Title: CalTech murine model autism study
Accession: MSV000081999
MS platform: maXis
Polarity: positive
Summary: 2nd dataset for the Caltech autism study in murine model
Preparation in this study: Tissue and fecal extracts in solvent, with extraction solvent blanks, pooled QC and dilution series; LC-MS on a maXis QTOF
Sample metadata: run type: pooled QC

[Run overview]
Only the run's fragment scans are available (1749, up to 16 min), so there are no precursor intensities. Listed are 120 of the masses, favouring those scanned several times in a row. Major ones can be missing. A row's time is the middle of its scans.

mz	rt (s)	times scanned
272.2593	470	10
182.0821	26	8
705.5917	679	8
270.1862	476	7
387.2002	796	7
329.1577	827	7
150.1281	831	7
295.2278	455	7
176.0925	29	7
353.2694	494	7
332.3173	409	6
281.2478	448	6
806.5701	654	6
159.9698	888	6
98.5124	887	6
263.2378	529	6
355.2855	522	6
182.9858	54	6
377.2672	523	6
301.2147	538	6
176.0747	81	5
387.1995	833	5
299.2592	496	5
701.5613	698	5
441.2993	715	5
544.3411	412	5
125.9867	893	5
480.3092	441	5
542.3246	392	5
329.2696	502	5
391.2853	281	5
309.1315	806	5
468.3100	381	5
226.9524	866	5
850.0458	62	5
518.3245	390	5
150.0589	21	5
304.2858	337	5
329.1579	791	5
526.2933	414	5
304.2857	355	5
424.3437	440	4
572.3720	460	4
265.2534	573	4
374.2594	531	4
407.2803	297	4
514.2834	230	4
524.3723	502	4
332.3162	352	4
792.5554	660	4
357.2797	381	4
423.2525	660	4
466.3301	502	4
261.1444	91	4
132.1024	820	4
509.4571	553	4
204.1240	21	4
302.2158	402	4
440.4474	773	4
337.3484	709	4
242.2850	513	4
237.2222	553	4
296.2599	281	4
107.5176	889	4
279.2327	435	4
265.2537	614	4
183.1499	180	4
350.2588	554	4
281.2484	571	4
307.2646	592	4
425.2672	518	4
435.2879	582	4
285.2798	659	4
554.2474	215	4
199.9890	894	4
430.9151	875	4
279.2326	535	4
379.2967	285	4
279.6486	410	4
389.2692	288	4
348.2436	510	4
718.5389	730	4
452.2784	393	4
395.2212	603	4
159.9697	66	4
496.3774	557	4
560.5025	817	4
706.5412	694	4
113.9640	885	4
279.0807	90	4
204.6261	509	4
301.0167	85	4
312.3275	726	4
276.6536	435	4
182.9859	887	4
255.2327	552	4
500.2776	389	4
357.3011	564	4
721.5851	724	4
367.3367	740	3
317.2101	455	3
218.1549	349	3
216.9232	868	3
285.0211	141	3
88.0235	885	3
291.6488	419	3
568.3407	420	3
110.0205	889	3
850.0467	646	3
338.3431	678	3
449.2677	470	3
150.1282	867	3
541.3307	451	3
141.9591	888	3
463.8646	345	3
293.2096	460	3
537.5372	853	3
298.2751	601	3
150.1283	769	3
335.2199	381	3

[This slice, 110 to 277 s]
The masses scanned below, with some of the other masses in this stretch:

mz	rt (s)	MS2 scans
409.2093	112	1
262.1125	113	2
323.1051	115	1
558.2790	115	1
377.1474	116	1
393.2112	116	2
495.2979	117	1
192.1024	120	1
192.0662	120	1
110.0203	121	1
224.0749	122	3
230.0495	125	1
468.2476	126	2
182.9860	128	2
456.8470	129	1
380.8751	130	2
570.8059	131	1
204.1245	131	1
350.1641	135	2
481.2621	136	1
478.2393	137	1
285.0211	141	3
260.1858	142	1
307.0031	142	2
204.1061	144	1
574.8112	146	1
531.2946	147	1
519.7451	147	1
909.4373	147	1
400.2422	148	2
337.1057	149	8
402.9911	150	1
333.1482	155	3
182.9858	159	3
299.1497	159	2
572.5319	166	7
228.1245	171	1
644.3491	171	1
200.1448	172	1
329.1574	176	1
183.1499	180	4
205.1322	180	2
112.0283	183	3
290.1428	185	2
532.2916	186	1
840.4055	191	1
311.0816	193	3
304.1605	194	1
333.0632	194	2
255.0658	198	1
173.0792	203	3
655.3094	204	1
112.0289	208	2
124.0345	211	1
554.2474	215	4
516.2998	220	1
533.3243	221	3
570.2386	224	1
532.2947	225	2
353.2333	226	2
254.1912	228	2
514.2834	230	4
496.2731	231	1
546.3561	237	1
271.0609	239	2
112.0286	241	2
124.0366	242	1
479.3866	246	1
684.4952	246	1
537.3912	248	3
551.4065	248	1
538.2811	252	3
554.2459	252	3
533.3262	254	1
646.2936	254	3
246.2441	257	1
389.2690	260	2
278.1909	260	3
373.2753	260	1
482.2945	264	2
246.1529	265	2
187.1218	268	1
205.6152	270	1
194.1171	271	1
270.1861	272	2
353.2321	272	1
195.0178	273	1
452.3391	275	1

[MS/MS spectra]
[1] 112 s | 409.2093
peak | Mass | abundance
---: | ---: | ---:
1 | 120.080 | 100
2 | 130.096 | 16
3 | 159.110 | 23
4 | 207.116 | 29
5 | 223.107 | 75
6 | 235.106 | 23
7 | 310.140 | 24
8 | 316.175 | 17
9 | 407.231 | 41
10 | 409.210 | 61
Ion formula probably C19H29N4O6+.

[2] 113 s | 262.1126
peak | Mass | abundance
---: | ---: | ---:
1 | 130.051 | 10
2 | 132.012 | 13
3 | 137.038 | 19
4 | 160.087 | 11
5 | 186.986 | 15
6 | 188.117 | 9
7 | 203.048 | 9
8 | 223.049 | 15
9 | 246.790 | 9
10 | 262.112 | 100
By mass alone: 160.087 C9H10N3+.

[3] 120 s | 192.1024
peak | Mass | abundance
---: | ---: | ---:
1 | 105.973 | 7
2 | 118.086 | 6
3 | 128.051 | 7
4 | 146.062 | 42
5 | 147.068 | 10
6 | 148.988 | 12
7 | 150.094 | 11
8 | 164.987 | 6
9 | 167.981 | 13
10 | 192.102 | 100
Ion formula probably C11H14NO2+.

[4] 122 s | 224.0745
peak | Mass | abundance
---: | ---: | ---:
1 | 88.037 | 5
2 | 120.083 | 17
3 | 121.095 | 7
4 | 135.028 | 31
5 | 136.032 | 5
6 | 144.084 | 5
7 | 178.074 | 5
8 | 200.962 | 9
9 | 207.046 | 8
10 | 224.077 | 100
Not annotated.

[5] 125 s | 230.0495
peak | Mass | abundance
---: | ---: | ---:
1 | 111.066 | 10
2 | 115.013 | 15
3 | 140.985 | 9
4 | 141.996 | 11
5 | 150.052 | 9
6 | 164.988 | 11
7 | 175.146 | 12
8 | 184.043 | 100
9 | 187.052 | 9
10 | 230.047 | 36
Losses from the precursor: CH2O2 to 184.043.

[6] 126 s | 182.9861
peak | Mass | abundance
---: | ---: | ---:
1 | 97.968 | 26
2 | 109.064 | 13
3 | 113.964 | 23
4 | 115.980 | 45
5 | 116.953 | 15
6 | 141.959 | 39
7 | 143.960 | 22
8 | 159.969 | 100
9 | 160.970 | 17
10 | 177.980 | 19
Reads as inorganic or metal-containing ion. Confidence 0.80.

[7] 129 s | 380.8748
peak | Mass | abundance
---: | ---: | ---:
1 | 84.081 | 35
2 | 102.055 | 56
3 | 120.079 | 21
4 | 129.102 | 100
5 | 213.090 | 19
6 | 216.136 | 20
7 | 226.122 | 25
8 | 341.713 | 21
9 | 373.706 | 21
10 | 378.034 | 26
By mass alone: 102.055 C4H8NO2+, 84.081 C5H10N+.

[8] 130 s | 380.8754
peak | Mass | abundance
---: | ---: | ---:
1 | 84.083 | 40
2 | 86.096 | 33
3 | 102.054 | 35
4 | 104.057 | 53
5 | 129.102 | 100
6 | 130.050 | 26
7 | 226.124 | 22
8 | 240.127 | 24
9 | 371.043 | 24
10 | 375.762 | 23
By mass alone: 130.050 C5H8NO3+, 86.096 C5H12N+.

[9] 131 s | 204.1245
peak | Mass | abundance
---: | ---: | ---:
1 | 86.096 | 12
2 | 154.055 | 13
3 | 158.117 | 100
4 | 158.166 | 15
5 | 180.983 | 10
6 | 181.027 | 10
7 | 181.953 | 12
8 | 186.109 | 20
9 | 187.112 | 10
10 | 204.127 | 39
Ion formula probably C9H18NO4+. This scan alone may not settle the call. Confidence 0.78.
Annotated peaks:
158.117 C8H16NO2+ (CH2O2 lost)

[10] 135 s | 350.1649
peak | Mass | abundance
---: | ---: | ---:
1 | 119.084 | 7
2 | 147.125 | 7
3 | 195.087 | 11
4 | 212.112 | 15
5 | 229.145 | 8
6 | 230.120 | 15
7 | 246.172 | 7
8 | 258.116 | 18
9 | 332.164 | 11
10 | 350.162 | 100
By mass alone: 147.125 C5H15N4O+.

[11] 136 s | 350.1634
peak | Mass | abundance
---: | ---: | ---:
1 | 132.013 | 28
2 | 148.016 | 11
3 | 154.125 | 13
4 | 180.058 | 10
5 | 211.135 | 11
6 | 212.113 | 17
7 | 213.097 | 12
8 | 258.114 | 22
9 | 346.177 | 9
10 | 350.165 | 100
Unknown.

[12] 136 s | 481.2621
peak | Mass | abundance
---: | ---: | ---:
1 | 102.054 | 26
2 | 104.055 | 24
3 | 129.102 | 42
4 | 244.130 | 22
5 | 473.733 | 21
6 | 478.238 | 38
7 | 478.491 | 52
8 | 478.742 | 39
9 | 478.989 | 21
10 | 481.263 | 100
Not annotated.

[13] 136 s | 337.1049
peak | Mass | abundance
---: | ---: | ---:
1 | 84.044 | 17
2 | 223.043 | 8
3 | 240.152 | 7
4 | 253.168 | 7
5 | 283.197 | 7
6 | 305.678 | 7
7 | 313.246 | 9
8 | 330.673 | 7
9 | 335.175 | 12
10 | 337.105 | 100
By mass alone: 84.044 C4H6NO+.

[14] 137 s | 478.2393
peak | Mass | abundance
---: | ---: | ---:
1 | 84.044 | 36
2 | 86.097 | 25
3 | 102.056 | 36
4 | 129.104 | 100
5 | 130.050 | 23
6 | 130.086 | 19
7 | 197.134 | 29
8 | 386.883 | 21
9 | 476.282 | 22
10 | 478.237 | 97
By mass alone: 130.050 C5H8NO3+, 102.056 C4H8NO2+, 86.097 C5H12N+, 84.044 C4H6NO+.

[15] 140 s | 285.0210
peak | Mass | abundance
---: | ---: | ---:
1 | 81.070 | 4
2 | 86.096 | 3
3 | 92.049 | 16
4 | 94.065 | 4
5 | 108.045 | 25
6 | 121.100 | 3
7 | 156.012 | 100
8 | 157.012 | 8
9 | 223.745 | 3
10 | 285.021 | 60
Likely Sulfachloropyridazine, Nc1ccc(S(=O)(=O)Nc2ccc(Cl)nn2)cc1 (C10H9ClN4O2S, [M+H]+). Confidence 0.88. Likely class: Benzene and substituted derivatives.
Ranked candidates for C10H9ClN4O2S [M+H]+:
Sulfachloropyridazine, Nc1ccc(S(=O)(=O)Nc2ccc(Cl)nn2)cc1, p=88%
Sulfaclozine, Nc1ccc(S(=O)(=O)Nc2cncc(Cl)n2)cc1, p=4%
not listed, p=8%
Annotated peaks:
92.049 C6H6N+ (piece *c1ccc(N)cc1)
108.045 C6H6NO+
156.012 C6H6NO2S+ (piece *S(=O)(=O)c1ccc(N)cc1)
285.021 C10H10ClN4O2S+ precursor

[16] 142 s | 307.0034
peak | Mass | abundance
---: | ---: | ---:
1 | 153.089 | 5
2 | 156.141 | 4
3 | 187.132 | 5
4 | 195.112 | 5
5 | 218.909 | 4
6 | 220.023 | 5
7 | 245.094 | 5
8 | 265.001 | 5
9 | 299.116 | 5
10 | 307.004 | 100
Comes out with scan 15, and the two masses fit one molecule, C10H9ClN4O2S, as [M+H]+ there and [M+Na]+ here. That would make the ion C10H9ClN4NaO2S+.

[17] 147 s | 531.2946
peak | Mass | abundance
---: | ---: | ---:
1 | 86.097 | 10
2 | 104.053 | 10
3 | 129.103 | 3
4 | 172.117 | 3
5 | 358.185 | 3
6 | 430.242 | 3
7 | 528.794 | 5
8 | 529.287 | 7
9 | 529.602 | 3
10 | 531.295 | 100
By mass alone: 129.103 C6H13N2O+, 86.097 C5H12N+.

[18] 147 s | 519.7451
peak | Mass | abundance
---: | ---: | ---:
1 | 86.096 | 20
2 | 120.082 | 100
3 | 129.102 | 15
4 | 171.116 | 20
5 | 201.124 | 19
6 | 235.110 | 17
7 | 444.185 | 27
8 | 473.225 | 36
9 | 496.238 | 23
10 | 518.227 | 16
By mass alone: 120.082 C8H10N+, 86.096 C5H12N+.

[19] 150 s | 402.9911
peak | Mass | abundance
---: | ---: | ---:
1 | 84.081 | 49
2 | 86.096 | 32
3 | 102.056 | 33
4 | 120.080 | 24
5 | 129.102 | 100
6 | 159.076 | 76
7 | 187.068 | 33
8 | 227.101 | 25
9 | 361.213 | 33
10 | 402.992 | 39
By mass alone: 102.056 C4H8NO2+, 86.096 C5H12N+, 84.081 C5H10N+.

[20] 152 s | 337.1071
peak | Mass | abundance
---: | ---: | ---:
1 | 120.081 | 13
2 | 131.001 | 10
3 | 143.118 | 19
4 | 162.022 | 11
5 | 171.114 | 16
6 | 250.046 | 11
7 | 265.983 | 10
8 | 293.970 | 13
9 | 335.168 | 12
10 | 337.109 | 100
By mass alone: 171.114 C8H15N2O2+, 120.081 C8H10N+.

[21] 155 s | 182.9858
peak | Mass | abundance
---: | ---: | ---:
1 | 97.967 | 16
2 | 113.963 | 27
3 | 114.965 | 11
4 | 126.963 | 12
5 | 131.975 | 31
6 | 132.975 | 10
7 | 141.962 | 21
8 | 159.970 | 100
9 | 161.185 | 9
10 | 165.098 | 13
Reads as inorganic or metal-containing ion. Confidence 0.80.

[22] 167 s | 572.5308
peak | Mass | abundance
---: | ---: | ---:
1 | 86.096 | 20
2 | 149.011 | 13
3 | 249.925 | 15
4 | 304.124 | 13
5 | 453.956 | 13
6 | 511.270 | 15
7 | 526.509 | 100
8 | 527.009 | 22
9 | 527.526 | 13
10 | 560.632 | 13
By mass alone: 86.096 C5H12N+.

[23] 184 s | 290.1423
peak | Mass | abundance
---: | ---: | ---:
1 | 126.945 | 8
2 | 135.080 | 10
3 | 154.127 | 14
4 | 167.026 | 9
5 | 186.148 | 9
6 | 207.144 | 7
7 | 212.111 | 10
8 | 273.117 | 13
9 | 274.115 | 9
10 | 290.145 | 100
Losses from the precursor: NH3 to 273.117.

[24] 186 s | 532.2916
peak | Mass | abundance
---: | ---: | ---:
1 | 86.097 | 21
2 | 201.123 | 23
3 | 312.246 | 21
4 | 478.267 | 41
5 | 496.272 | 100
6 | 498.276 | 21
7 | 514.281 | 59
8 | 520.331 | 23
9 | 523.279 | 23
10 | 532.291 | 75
Ion formula probably C29H42NO8+.

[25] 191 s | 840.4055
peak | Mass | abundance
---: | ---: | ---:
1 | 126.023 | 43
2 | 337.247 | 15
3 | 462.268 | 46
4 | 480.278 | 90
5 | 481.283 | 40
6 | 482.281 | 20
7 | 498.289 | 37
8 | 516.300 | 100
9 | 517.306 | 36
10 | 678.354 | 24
Losses from the precursor: C6H10O5 to 678.354, C12H20O10 to 516.300.

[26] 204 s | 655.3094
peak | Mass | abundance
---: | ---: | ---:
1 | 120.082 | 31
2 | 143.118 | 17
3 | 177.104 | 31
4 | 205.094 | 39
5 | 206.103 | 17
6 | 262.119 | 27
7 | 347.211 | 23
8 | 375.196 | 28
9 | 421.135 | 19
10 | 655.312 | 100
Ion formula probably C32H43N6O9+. Confidence 0.80.
Ranked candidates for C32H42N6O9 [M+H]+:
CC(C)CC(NC(=O)CNC(=O)C(Cc1ccccc1)NC(=O)CN)C(=O)NC(Cc1ccccc1)C(=O)NC(CC(=O)O)C(=O)O, p=34%
CC(C)C(NC(=O)C(Cc1ccccc1)NC(=O)C(CCC(=O)O)NC(=O)C(N)Cc1ccccc1)C(=O)NCC(=O)NCC(=O)O, p=5%
CCC(C)C(NC(=O)C(Cc1ccccc1)NC(=O)C(N)CC(N)=O)C(=O)NC(Cc1ccccc1)C(=O)NC(CC(=O)O)C(=O)O (in silico), p=3%
not listed, p=58%
Annotated peaks:
120.082 C8H10N+
143.118 C7H15N2O+
177.104 C10H13N2O+
205.094 C6H13N4O4+
206.103 C8H16NO5+
262.119 C13H16N3O3+
375.196 C25H27O3+
655.312 C32H43N6O9+ precursor

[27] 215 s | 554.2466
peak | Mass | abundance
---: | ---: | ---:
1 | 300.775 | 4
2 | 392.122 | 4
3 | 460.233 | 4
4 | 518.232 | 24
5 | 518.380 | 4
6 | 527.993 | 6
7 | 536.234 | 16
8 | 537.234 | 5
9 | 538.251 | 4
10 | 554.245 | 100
Level 4: C27H34FN7O3P+.

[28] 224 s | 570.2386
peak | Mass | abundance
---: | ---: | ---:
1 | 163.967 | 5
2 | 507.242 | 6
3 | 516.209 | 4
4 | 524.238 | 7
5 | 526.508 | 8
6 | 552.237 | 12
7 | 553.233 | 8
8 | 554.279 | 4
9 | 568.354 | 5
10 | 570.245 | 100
Losses from the precursor: 3 H2O to 516.209.

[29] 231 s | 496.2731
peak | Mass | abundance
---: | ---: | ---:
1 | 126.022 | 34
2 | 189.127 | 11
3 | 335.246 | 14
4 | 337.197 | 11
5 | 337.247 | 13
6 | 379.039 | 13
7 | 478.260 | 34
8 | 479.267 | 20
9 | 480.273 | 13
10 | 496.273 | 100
Composition C26H42NO6S+; not identified further. This scan alone may not settle the call.

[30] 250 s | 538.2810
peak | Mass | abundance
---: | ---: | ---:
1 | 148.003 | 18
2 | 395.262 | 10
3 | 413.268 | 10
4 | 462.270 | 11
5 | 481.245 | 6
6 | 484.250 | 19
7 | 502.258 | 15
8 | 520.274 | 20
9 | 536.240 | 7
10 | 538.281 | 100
Level 3: C26H45NO7S | [M+Na]+ | Taurocholic acid or isomer | CC(CCC(=O)NCCS(=O)(=O)O)C1CCC2C3C(O)CC4CC(O)CCC4(C)C3CC(O)C12C The spectrum does not separate it from CC(CCC(=O)NCCS(=O)(=O)O)C1C(O)CC2C3C(O)CC4CC(O)CCC4(C)C3CCC21C. Belongs to Lipids and lipid-like molecules > Steroids and steroid derivatives.
Annotated peaks:
413.268 C24H38NaO4+
462.270 C26H40NO4S+
520.274 C26H43NNaO6S+ (H2O lost)
538.281 C26H45NNaO7S+ precursor

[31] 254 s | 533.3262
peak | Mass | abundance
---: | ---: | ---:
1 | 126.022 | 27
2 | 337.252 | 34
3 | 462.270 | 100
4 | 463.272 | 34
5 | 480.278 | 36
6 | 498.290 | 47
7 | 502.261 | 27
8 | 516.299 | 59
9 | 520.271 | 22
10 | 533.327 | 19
Elutes with scan 30, and together they fit one molecule, C26H45NO7S, as [M+Na]+ there and [M+NH4]+ here. [M+NH4]+ of C26H45NO7S; a weak lead is Taurocholic acid, CC(CCC(=O)NCCS(=O)(=O)O)C1CCC2C3C(O)CC4CC(O)CCC4(C)C3CC(O)C12C or something close to it. Confidence 0.64. Likely class: Steroids and steroid derivatives.
Annotated peaks:
337.252 C16H37N2O3S+
462.270 C26H40NO4S+
480.278 C26H42NO5S+ (2 H2O + NH3 lost)
498.290 C26H44NO6S+ (H2O + NH3 lost)
516.299 C26H46NO7S+ (NH3 lost)
533.327 C26H49N2O7S+ precursor

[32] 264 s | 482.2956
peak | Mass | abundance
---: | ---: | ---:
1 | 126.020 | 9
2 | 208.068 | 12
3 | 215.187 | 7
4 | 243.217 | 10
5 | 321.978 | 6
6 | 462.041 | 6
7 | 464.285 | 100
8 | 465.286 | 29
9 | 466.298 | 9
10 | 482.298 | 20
Losses from the precursor: H2O to 464.285. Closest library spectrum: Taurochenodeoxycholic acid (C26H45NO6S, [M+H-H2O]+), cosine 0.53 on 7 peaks; too weak to name it.

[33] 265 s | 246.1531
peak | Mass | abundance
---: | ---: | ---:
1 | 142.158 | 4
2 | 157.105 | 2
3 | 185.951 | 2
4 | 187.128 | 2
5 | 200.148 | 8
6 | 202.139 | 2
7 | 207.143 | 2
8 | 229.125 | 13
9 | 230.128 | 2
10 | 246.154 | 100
Composition C12H24NO2S+; not identified further. This scan alone may not settle the call.

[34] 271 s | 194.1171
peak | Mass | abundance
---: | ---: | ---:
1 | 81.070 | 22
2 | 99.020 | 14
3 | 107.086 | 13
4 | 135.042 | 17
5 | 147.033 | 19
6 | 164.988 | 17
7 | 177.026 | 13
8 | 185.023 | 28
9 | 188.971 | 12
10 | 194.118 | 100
Ion formula probably C11H16NO2+. This scan alone may not settle the call. Much of the strong signal is not assigned to this ion.

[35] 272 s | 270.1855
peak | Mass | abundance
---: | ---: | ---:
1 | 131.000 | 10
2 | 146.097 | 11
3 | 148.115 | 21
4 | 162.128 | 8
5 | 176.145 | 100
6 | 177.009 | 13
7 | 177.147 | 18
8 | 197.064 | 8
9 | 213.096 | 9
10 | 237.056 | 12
Ion formula probably C18H24NO+. Confidence 0.75.
Annotated peaks:
146.097 C10H12N+
162.128 C11H16N+
176.145 C12H18N+ (C6H6O lost)

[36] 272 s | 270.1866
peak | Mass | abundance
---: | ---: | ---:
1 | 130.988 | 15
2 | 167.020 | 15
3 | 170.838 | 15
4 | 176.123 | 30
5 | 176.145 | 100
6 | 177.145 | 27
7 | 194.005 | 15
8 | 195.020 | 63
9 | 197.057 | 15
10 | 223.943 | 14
Ion formula probably C18H24NO+. This scan alone may not settle the call.

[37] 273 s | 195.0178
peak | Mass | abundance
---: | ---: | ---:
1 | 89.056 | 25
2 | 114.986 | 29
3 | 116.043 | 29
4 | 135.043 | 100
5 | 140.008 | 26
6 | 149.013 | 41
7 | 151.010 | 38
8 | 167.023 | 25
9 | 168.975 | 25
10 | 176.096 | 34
Losses from the precursor: CO to 167.023, CH2O2 to 149.013.

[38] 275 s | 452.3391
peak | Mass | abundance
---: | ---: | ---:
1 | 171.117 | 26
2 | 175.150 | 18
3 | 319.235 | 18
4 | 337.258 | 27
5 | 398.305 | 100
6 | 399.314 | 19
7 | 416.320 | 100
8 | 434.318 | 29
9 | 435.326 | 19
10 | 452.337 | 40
Ion formula probably C26H46NO5+. This scan alone may not settle the call.

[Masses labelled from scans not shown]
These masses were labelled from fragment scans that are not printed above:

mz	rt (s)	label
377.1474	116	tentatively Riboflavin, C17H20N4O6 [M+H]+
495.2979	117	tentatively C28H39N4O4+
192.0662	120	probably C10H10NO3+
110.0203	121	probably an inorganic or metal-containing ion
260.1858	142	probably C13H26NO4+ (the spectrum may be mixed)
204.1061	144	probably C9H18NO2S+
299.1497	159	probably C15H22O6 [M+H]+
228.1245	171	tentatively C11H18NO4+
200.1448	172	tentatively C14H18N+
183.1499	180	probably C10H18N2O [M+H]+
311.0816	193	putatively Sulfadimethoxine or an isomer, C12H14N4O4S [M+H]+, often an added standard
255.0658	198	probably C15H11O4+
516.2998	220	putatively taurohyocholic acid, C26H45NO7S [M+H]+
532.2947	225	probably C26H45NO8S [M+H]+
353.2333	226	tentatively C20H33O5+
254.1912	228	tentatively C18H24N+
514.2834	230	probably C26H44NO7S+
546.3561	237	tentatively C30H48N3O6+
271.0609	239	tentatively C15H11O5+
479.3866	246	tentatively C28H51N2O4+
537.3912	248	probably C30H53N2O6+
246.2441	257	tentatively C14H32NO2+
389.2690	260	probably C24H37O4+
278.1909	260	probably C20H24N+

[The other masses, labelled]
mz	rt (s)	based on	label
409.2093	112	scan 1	tentatively C19H29N4O6+
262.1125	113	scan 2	unknown
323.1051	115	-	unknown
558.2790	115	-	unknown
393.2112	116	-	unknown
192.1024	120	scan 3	tentatively C11H14NO2+
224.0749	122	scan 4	unknown
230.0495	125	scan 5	unknown
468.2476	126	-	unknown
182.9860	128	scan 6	probably an inorganic or metal-containing ion
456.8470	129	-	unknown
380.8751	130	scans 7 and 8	unknown
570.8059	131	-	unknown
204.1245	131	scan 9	tentatively C9H18NO4+
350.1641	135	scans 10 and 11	unknown
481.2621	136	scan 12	unknown
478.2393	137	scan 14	unknown
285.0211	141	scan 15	likely Sulfachloropyridazine, C10H9ClN4O2S [M+H]+, often an added standard
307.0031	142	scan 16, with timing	probably [M+Na]+ of the molecule that gives 285.0211 (likely Sulfachloropyridazine), often an added standard
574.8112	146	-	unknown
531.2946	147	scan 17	unknown
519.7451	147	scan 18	unknown
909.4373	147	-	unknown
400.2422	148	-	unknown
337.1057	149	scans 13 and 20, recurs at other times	unknown (perhaps background, or a peak's tail)
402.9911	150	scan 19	unknown
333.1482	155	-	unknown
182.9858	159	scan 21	probably an inorganic or metal-containing ion
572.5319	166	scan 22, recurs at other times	unknown (perhaps background, or a peak's tail)
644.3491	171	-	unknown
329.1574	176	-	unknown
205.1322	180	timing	probably [M+Na]+ of the molecule that gives 183.1499 (C10H18N2O)
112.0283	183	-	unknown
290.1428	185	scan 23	unknown
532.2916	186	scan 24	tentatively C29H42NO8+
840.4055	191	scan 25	unknown
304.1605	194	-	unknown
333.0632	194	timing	probably [M+Na]+ of the molecule that gives 311.0816 (putatively Sulfadimethoxine or an isomer), often an added standard
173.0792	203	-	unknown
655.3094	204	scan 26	tentatively C32H43N6O9+
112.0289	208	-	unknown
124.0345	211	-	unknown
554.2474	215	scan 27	C27H34FN7O3P+
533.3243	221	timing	probably [M+NH4]+ of the molecule that gives 516.2998 (putatively taurohyocholic acid)
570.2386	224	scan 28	unknown
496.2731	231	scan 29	probably C26H42NO6S+
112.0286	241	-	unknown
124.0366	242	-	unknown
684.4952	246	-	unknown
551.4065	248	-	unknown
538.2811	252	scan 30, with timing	probably [M+Na]+ of the molecule that gives 533.3262 (tentatively Taurocholic acid or an isomer)
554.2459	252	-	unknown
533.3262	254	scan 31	tentatively Taurocholic acid or an isomer, C26H45NO7S [M+NH4]+
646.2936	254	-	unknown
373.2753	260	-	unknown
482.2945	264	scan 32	unknown
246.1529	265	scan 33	probably C12H24NO2S+
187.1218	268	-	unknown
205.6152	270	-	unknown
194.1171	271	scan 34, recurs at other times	tentatively C11H16NO2+ (the spectrum may be mixed) (perhaps background, or a peak's tail)
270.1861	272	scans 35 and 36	tentatively C18H24NO+
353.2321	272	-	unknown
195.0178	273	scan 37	unknown
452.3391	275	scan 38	tentatively C26H46NO5+

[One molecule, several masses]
- At 141 s, 2 masses probably come from one molecule, likely Sulfachloropyridazine (C10H9ClN4O2S), often an added standard: 285.0211 [M+H]+ and 307.0031 [M+Na]+.
- At 180 s, 2 masses probably come from one molecule, C10H18N2O: 183.1499 [M+H]+ and 205.1322 [M+Na]+.
- At 193 s, 2 masses probably come from one molecule, putatively Sulfadimethoxine or an isomer (C12H14N4O4S), often an added standard: 311.0816 [M+H]+ and 333.0632 [M+Na]+.
- At 220 s, 2 masses probably come from one molecule, putatively taurohyocholic acid (C26H45NO7S): 516.2998 [M+H]+ and 533.3243 [M+NH4]+.
- At 254 s, 2 masses probably come from one molecule, tentatively Taurocholic acid or an isomer (C26H45NO7S): 533.3262 [M+NH4]+ and 538.2811 [M+Na]+.